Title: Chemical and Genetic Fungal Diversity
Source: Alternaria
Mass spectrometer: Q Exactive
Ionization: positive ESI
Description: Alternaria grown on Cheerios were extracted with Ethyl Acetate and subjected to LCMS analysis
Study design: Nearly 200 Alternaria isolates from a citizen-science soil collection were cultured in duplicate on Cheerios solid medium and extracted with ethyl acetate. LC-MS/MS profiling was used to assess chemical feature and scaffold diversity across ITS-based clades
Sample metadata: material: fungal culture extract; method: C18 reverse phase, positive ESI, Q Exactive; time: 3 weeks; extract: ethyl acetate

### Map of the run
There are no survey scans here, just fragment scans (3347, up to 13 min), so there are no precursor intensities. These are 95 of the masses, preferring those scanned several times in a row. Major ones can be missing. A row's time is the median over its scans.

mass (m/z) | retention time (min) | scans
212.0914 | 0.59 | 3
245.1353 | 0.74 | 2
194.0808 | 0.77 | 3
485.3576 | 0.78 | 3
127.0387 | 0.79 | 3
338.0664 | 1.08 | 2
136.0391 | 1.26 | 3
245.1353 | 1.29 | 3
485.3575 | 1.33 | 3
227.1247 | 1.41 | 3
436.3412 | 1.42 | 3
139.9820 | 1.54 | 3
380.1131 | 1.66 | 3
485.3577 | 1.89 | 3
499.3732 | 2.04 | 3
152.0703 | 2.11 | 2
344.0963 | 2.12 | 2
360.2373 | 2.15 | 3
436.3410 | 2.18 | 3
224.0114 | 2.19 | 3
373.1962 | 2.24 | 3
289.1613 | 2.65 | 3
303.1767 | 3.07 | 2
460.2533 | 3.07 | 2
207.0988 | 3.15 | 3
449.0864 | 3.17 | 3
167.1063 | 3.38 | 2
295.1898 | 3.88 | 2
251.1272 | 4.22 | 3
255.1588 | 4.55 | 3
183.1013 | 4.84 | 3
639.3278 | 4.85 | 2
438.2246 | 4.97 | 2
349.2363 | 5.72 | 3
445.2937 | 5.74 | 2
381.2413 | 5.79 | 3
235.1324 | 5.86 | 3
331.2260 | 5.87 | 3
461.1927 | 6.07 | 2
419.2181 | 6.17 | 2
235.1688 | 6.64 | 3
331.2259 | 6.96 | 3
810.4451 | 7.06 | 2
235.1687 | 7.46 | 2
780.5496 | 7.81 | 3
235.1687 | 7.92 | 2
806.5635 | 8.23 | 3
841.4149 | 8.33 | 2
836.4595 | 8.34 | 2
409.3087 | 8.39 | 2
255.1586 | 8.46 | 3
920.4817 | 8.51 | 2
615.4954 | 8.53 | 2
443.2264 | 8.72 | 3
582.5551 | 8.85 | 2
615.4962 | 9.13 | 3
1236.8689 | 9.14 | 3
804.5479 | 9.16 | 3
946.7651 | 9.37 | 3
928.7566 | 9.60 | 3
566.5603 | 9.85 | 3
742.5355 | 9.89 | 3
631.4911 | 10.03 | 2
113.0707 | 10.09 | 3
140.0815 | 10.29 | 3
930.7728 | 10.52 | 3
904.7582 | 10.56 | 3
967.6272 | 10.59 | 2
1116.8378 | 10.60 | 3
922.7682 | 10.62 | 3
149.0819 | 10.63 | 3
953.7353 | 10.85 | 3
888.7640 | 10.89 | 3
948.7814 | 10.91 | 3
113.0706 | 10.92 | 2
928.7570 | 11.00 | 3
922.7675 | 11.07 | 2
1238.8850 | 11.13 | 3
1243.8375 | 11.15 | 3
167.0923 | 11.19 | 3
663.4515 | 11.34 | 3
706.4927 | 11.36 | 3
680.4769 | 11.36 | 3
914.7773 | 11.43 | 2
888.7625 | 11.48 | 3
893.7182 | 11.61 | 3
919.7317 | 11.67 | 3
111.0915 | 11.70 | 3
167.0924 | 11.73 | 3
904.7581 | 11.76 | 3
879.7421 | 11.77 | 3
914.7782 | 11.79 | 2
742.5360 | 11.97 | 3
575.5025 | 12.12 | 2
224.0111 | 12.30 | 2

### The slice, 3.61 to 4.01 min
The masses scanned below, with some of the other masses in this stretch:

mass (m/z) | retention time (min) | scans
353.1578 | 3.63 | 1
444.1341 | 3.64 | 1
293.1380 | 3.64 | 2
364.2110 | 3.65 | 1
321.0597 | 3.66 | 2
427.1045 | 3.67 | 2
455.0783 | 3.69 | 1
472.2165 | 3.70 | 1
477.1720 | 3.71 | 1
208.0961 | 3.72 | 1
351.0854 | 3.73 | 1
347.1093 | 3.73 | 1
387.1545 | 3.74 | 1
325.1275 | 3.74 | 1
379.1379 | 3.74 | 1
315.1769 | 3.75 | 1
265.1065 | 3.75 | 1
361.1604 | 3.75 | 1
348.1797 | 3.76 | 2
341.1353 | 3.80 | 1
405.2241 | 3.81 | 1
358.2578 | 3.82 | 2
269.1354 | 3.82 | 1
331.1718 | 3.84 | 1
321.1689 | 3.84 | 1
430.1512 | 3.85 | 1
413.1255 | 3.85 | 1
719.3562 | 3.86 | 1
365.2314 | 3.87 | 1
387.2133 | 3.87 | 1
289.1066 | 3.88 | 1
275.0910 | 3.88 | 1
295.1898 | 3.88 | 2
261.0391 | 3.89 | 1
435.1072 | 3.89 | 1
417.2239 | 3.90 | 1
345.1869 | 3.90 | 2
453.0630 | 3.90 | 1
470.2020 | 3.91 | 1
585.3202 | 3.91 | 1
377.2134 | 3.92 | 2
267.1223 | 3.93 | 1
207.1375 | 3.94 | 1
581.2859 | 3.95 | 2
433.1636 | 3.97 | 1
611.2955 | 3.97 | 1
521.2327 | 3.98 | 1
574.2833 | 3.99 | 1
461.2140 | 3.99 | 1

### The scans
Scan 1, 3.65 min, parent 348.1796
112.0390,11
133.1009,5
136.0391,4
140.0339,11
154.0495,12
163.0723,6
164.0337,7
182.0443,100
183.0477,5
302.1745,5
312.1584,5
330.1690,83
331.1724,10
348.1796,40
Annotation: Ion C19H26NO5+, likely [M+H]+ of C19H25NO5; structure open.
Peaks: 112.0390 C5H6NO2+; 133.1009 C10H13+; 136.0391 C7H6NO2+; 140.0339 C6H6NO3+; 154.0495 C7H8NO3+; 164.0337 C8H6NO3+; 182.0443 C8H8NO4+; 302.1745 C18H24NO3+; 312.1584 C19H22NO3+; 330.1690 C19H24NO4+; 348.1796 precursor

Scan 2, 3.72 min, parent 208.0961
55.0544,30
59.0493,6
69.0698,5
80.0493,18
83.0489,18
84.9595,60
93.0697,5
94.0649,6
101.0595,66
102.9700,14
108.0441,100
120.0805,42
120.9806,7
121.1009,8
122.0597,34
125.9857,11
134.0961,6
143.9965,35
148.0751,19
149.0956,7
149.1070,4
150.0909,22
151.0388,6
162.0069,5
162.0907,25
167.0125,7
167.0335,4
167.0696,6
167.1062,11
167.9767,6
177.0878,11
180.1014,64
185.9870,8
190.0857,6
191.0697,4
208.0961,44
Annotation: Composition C11H14NO3+; not identified further.
Peaks: 55.0544 C4H7+; 59.0493 C3H7O+; 69.0698 C5H9+; 80.0493 C5H6N+; 83.0489 C5H7O+; 93.0697 C7H9+; 94.0649 C6H8N+; 101.0595 C5H9O2+; 108.0441 C6H6NO+; 120.0805 C8H10N+; 121.1009 C9H13+; 122.0597 C7H8NO+; 134.0961 C9H12N+; 148.0751 C9H10NO+; 149.0956 C10H13O+; 150.0909 C9H12NO+; 151.0388 C8H7O3+; 162.0907 C10H12NO+; 167.0696 C9H11O3+; 180.1014 C10H14NO2+; 190.0857 C11H12NO2+; 191.0697 C11H11O3+; 208.0961 precursor
Candidates, with the chance of each: 5-[2-formyl-5-(hydroxymethyl)pyrrol-1-yl]pentanoic acid, O=Cc1ccc(CO)n1CCCCC(=O)O as [M+H-H2O]+ (in silico) (6%); CC(C)C1C(=O)OCc2ccc(C=O)n21 as [M+H]+ (6%); CC(CC(=O)O)Cn1c(C=O)ccc1CO as [M+H-H2O]+ (in silico) (3%); not listed (85%)

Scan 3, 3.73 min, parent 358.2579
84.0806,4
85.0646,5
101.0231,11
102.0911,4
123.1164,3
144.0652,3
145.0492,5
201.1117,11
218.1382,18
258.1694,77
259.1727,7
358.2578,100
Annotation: Ion C19H36NO5+, likely [M+H]+ of C19H35NO5; structure open.
Peaks: 84.0806 C5H10N+; 85.0646 C5H9O+; 101.0231 C4H5O3+; 102.0911 C5H12NO+; 123.1164 C9H15+; 144.0652 C6H10NO3+; 145.0492 C6H9O4+; 201.1117 C10H17O4+; 218.1382 C10H20NO4+; 258.1694 C13H24NO4+; 358.2578 precursor
Candidates for C19H35NO5 [M+H]+, with the chance of each: CCCCOC(=O)CCC(=O)OCCN1C(C)(C)CC(O)CC1(C)C (in silico) (20%); CC(C)COC(=O)CCC(=O)OCCN1C(C)(C)CC(O)CC1(C)C (in silico) (3%); not listed (77%)

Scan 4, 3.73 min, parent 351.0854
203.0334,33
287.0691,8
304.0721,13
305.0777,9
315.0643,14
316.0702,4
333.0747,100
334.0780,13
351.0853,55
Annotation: Composition C20H15O6+; not identified further.
Peaks: 203.0334 C11H7O4+; 287.0691 C19H11O3+; 304.0721 C19H12O4+•; 315.0643 C20H11O4+; 333.0747 C20H13O5+; 351.0853 precursor

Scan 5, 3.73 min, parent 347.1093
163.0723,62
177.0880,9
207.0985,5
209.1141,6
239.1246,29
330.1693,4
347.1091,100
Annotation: Ion formula probably C16H20NaO7+.
Peaks: 163.0723 C8H12NaO2+; 177.0880 C9H14NaO2+; 207.0985 C10H16NaO3+; 347.1091 precursor

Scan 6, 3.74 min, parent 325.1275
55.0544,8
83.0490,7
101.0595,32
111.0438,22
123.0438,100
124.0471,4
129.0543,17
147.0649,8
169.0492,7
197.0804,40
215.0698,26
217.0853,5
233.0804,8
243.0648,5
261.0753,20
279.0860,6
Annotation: Ion C16H21O7+, likely [M+H]+ of C16H20O7; structure open.
Peaks: 55.0544 C4H7+; 83.0490 C5H7O+; 101.0595 C5H9O2+; 111.0438 C6H7O2+; 123.0438 C7H7O2+; 129.0543 C6H9O3+; 147.0649 C6H11O4+; 169.0492 C8H9O4+; 197.0804 C10H13O4+; 215.0698 C13H11O3+; 217.0853 C13H13O3+; 233.0804 C13H13O4+; 243.0648 C14H11O4+; 261.0753 C14H13O5+; 279.0860 C14H15O6+
Candidates for C16H20O7 [M+H]+, with the chance of each: CCOC(=O)Cc1cc(O)cc(O)c1C(=O)CCCCC(=O)O (in silico) (23%); not listed (77%)

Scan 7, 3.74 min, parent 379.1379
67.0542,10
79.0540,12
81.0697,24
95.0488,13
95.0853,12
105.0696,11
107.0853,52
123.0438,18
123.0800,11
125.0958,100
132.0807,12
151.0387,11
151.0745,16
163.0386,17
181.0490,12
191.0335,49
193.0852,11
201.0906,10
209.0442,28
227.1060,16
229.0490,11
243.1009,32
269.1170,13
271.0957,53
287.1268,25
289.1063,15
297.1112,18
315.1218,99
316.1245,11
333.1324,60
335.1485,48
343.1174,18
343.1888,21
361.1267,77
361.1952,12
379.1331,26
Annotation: Composition C19H23O8+; not identified further.
Peaks: 67.0542 C5H7+; 79.0540 C6H7+; 81.0697 C6H9+; 95.0488 C6H7O+; 95.0853 C7H11+; 105.0696 C8H9+; 107.0853 C8H11+; 123.0438 C7H7O2+; 123.0800 C8H11O+; 125.0958 C8H13O+; 151.0387 C8H7O3+; 151.0745 C9H11O2+; 163.0386 C9H7O3+; 181.0490 C9H9O4+; 191.0335 C10H7O4+; 193.0852 C11H13O3+; 201.0906 C13H13O2+; 209.0442 C10H9O5+; 227.1060 C15H15O2+; 229.0490 C13H9O4+; 243.1009 C15H15O3+; 269.1170 C17H17O3+; 271.0957 C16H15O4+; 287.1268 C17H19O4+; 289.1063 C16H17O5+; 297.1112 C18H17O4+; 315.1218 C18H19O5+; 333.1324 C18H21O6+; 335.1485 C18H23O6+; 343.1174 C19H19O6+; 361.1267 C19H21O7+

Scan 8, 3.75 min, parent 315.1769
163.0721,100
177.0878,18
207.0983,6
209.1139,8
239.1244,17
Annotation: Composition C12H23N6O4+; not identified further. Another ion of the same compound would help confirm this.
Peaks: 163.0721 C6H7N6+; 209.1139 C8H13N6O+; 239.1244 C9H15N6O2+

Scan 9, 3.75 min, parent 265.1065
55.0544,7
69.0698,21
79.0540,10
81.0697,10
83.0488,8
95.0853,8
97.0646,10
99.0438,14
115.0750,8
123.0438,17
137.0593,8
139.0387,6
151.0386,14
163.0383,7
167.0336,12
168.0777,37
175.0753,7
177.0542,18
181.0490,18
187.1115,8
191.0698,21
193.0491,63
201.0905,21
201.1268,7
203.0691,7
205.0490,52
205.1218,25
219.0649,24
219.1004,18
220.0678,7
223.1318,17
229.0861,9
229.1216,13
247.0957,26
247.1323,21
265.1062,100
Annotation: Composition C14H17O5+; not identified further.
Peaks: 55.0544 C4H7+; 69.0698 C5H9+; 79.0540 C6H7+; 81.0697 C6H9+; 83.0488 C5H7O+; 95.0853 C7H11+; 97.0646 C6H9O+; 99.0438 C5H7O2+; 115.0750 C6H11O2+; 123.0438 C7H7O2+; 137.0593 C8H9O2+; 139.0387 C7H7O3+; 151.0386 C8H7O3+; 163.0383 C9H7O3+; 167.0336 C8H7O4+; 168.0777 C9H12O3+•; 175.0753 C11H11O2+; 177.0542 C10H9O3+; 181.0490 C9H9O4+; 187.1115 C13H15O+; 191.0698 C11H11O3+; 193.0491 C10H9O4+; 201.0905 C13H13O2+; 203.0691 C12H11O3+; 205.0490 C11H9O4+; 219.0649 C12H11O4+; 219.1004 C13H15O3+; 229.0861 C14H13O3+; 247.0957 C14H15O4+; 265.1062 precursor

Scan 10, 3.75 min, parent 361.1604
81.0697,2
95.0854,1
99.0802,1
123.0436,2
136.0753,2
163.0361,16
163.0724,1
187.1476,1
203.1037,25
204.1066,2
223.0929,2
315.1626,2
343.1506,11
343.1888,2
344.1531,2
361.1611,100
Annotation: Ion C18H26NaO6+, likely [M+Na]+ of C18H26O6; structure open.
Peaks: 81.0697 C6H9+; 95.0854 C7H11+; 99.0802 C6H11O+; 123.0436 C7H7O2+; 163.0361 C7H8NaO3+; 163.0724 C8H12NaO2+; 187.1476 C14H19+; 203.1037 C11H16NaO2+; 223.0929 C10H16NaO4+; 343.1506 C18H24NaO5+; 361.1611 precursor

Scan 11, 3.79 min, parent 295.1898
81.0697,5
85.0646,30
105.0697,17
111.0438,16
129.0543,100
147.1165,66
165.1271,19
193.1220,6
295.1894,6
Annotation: Ion C17H27O4+, likely [M+H]+ of C17H26O4; structure open.
Peaks: 81.0697 C6H9+; 85.0646 C5H9O+; 105.0697 C8H9+; 111.0438 C6H7O2+; 129.0543 C6H9O3+; 147.1165 C11H15+; 165.1271 C11H17O+; 193.1220 C12H17O2+; 295.1894 precursor

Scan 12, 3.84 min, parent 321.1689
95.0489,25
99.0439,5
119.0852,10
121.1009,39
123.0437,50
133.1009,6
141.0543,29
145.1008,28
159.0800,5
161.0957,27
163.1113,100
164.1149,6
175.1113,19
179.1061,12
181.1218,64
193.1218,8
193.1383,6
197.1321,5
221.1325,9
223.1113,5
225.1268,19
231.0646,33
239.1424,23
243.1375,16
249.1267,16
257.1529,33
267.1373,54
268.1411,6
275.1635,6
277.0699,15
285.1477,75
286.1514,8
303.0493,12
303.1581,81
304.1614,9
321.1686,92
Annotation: Ion C18H25O5+, likely [M+H]+ of C18H24O5; structure open.
Peaks: 95.0489 C6H7O+; 99.0439 C5H7O2+; 119.0852 C9H11+; 121.1009 C9H13+; 123.0437 C7H7O2+; 133.1009 C10H13+; 141.0543 C7H9O3+; 145.1008 C11H13+; 159.0800 C11H11O+; 161.0957 C11H13O+; 163.1113 C11H15O+; 175.1113 C12H15O+; 179.1061 C11H15O2+; 181.1218 C11H17O2+; 193.1218 C12H17O2+; 197.1321 C15H17+; 221.1325 C17H17+; 223.1113 C16H15O+; 225.1268 C16H17O+; 239.1424 C17H19O+; 243.1375 C16H19O2+; 249.1267 C18H17O+; 257.1529 C17H21O2+; 267.1373 C18H19O2+; 275.1635 C17H23O3+; 285.1477 C18H21O3+; 303.1581 C18H23O4+; 321.1686 precursor
Candidates for C18H24O5 [M+H]+, with the chance of each: CC12CCC3C(CCC4(O)C(O)C(=O)C=CC34O)C1CCC2=O (4%); Tricycloalternarene L, CC(CCC(=O)O)C1=CCC2(C)OC3=C(CC12)C(=O)CCC3O (3%); Tricycloalternarene a, CC(CCC(=O)O)C1=CCC2(C)OC3=C(CC12)C(=O)C(O)CC3 (3%); not listed (90%)

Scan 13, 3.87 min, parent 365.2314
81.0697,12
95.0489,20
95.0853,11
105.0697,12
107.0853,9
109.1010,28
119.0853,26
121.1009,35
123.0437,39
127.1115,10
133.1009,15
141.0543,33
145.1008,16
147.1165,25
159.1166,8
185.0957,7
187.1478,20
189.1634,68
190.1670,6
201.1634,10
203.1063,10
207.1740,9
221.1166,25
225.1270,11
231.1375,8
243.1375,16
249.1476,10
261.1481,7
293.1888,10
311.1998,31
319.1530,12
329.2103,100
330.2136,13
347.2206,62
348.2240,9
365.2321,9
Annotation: Composition C21H33O5+; not identified further.
Peaks: 81.0697 C6H9+; 95.0489 C6H7O+; 95.0853 C7H11+; 105.0697 C8H9+; 107.0853 C8H11+; 109.1010 C8H13+; 119.0853 C9H11+; 121.1009 C9H13+; 123.0437 C7H7O2+; 127.1115 C8H15O+; 133.1009 C10H13+; 141.0543 C7H9O3+; 145.1008 C11H13+; 147.1165 C11H15+; 159.1166 C12H15+; 185.0957 C13H13O+; 187.1478 C14H19+; 189.1634 C14H21+; 201.1634 C15H21+; 203.1063 C13H15O2+; 207.1740 C14H23O+; 221.1166 C13H17O3+; 231.1375 C15H19O2+; 249.1476 C15H21O3+; 261.1481 C16H21O3+; 293.1888 C21H25O+; 311.1998 C21H27O2+; 329.2103 C21H29O3+; 347.2206 C21H31O4+; 365.2321 precursor

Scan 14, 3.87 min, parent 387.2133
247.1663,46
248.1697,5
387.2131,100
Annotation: Ion C21H32NaO5+, likely [M+Na]+ of C21H32O5; structure open.
Peaks: 247.1663 C14H24NaO2+; 387.2131 precursor
Candidates for C21H32O5 [M+Na]+, with the chance of each: Talarolutin B, CC1CC(=O)C2=C(O1)OC1(C)CCC3C(C)(C)C(O)CC(O)C3(C)C1C2 (22%); Tricycloalternarene 6a, CC(CCC(O)C(C)(C)O)C1=CCC2(C)OC3=C(CC12)C(=O)CCC3O (11%); Tricycloalternarene E, CC(CO)CCCC(C)C1=CCC2(C)OC3=C(CC12O)C(=O)C(O)CC3 (11%); Tricycloalternarene 6b, CC(CCC(O)C(C)(C)O)C1=CCC2(C)OC3=C(CC12)C(=O)C(O)CC3 (8%); not listed (48%)

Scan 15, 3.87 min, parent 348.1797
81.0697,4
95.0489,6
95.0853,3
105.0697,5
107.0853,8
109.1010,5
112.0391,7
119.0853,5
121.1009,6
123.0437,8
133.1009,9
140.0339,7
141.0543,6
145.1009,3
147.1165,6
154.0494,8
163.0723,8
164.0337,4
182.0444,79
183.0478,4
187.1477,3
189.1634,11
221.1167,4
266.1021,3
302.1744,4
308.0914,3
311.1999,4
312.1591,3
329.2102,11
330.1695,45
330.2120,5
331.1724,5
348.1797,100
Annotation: Ion C19H26NO5+, likely [M+H]+ of C19H25NO5; structure open.
Peaks: 81.0697 C6H9+; 95.0489 C6H7O+; 95.0853 C7H11+; 105.0697 C8H9+; 107.0853 C8H11+; 109.1010 C8H13+; 112.0391 C5H6NO2+; 119.0853 C9H11+; 121.1009 C9H13+; 123.0437 C7H7O2+; 133.1009 C10H13+; 140.0339 C6H6NO3+; 141.0543 C7H9O3+; 145.1009 C11H13+; 147.1165 C11H15+; 154.0494 C7H8NO3+; 164.0337 C8H6NO3+; 182.0444 C8H8NO4+; 187.1477 C14H19+; 189.1634 C14H21+; 221.1167 C13H17O3+; 266.1021 C13H16NO5+; 302.1744 C18H24NO3+; 312.1591 C19H22NO3+; 330.1695 C19H24NO4+; 348.1797 precursor

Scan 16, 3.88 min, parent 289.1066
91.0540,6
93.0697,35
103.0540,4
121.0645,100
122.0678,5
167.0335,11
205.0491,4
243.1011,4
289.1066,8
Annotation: Composition C16H17O5+; not identified further.
Peaks: 91.0540 C7H7+; 93.0697 C7H9+; 103.0540 C8H7+; 121.0645 C8H9O+; 167.0335 C8H7O4+; 205.0491 C11H9O4+; 243.1011 C15H15O3+; 289.1066 precursor

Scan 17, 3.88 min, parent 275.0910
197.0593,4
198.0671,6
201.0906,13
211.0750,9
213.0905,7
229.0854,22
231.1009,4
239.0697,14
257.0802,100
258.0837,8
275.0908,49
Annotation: Composition C15H15O5+; not identified further. Class: Benzopyrans.
Peaks: 197.0593 C13H9O2+; 201.0906 C13H13O2+; 211.0750 C14H11O2+; 213.0905 C14H13O2+; 229.0854 C14H13O3+; 231.1009 C14H15O3+; 239.0697 C15H11O3+; 257.0802 C15H13O4+; 275.0908 precursor

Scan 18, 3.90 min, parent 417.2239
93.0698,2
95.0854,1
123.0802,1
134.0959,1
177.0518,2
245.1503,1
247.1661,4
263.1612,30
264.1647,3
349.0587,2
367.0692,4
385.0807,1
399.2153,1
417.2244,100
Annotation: Ion C22H34NaO6+, likely [M+Na]+ of C22H34O6; structure open.
Peaks: 93.0698 C7H9+; 95.0854 C7H11+; 123.0802 C8H11O+; 177.0518 C8H10NaO3+; 245.1503 C14H22NaO2+; 247.1661 C14H24NaO2+; 263.1612 C14H24NaO3+; 417.2244 precursor
Candidates for C22H34O6 [M+Na]+, with the chance of each: Guignardone W, COC1CC(O)C2=C(CC3C(C(C)=CCC(O)C(C)(C)O)CCC3(C)O2)C1=O (25%); not listed (75%)

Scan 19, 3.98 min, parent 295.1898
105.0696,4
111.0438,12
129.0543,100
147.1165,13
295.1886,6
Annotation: Ion C17H27O4+, likely [M+H]+ of C17H26O4; structure open.
Peaks: 105.0696 C8H9+; 111.0438 C6H7O2+; 129.0543 C6H9O3+; 147.1165 C11H15+; 295.1886 precursor

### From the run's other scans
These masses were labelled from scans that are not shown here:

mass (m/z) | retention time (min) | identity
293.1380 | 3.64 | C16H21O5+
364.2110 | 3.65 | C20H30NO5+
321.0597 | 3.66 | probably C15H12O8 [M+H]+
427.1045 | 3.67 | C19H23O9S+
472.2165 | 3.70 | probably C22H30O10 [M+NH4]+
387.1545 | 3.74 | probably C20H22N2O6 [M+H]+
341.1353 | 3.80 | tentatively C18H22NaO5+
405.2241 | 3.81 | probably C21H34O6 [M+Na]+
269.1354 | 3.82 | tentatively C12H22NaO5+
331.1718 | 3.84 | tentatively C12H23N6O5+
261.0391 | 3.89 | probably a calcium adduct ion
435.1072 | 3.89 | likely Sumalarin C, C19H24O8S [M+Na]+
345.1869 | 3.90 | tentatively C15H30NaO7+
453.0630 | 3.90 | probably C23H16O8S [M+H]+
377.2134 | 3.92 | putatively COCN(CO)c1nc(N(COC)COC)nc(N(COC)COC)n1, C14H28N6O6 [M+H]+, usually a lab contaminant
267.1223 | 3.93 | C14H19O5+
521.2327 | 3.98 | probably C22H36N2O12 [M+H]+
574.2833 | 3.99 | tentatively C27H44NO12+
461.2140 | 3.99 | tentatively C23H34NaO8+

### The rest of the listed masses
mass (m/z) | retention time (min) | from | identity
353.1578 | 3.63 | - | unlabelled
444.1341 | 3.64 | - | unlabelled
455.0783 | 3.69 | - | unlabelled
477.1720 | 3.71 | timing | probably [M+Na]+ of the molecule that gives 472.2165 (C22H30O10)
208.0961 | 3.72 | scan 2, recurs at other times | C11H14NO3+ (perhaps background, or a peak's tail)
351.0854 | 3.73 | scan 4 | C20H15O6+
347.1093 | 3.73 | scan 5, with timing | probably [M+Na]+ of the molecule that gives 325.1275 (C16H20O7)
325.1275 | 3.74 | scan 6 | probably C16H20O7 [M+H]+
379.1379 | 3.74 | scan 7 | C19H23O8+
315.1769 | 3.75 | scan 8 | probably C12H23N6O4+
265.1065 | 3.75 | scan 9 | C14H17O5+
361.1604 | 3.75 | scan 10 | probably C18H26O6 [M+Na]+
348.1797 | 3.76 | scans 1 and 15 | probably C19H25NO5 [M+H]+
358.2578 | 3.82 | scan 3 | probably C19H35NO5 [M+H]+
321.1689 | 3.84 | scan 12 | probably C18H24O5 [M+H]+
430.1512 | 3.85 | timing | probably [M+NH4]+ of the molecule that gives 435.1072 (likely Sumalarin C)
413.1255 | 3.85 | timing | probably [M+H]+ of the molecule that gives 435.1072 (likely Sumalarin C)
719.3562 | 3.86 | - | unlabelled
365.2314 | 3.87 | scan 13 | C21H33O5+
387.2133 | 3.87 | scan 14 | probably C21H32O5 [M+Na]+
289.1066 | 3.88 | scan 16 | C16H17O5+
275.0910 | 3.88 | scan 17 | C15H15O5+
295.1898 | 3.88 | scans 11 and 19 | probably C17H26O4 [M+H]+
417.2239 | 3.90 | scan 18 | probably C22H34O6 [M+Na]+
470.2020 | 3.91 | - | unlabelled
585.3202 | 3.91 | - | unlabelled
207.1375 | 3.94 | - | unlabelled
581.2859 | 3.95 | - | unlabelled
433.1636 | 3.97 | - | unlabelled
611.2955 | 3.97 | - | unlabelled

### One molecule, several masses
- At 3.70 min, 2 masses probably come from one molecule, C22H30O10: 472.2165 [M+NH4]+ and 477.1720 [M+Na]+.
- At 3.74 min, 2 masses probably come from one molecule, C16H20O7: 325.1275 [M+H]+ and 347.1093 [M+Na]+.
- At 3.89 min, 3 masses probably come from one molecule, likely Sumalarin C (C19H24O8S): 435.1072 [M+Na]+, 413.1255 [M+H]+ and 430.1512 [M+NH4]+.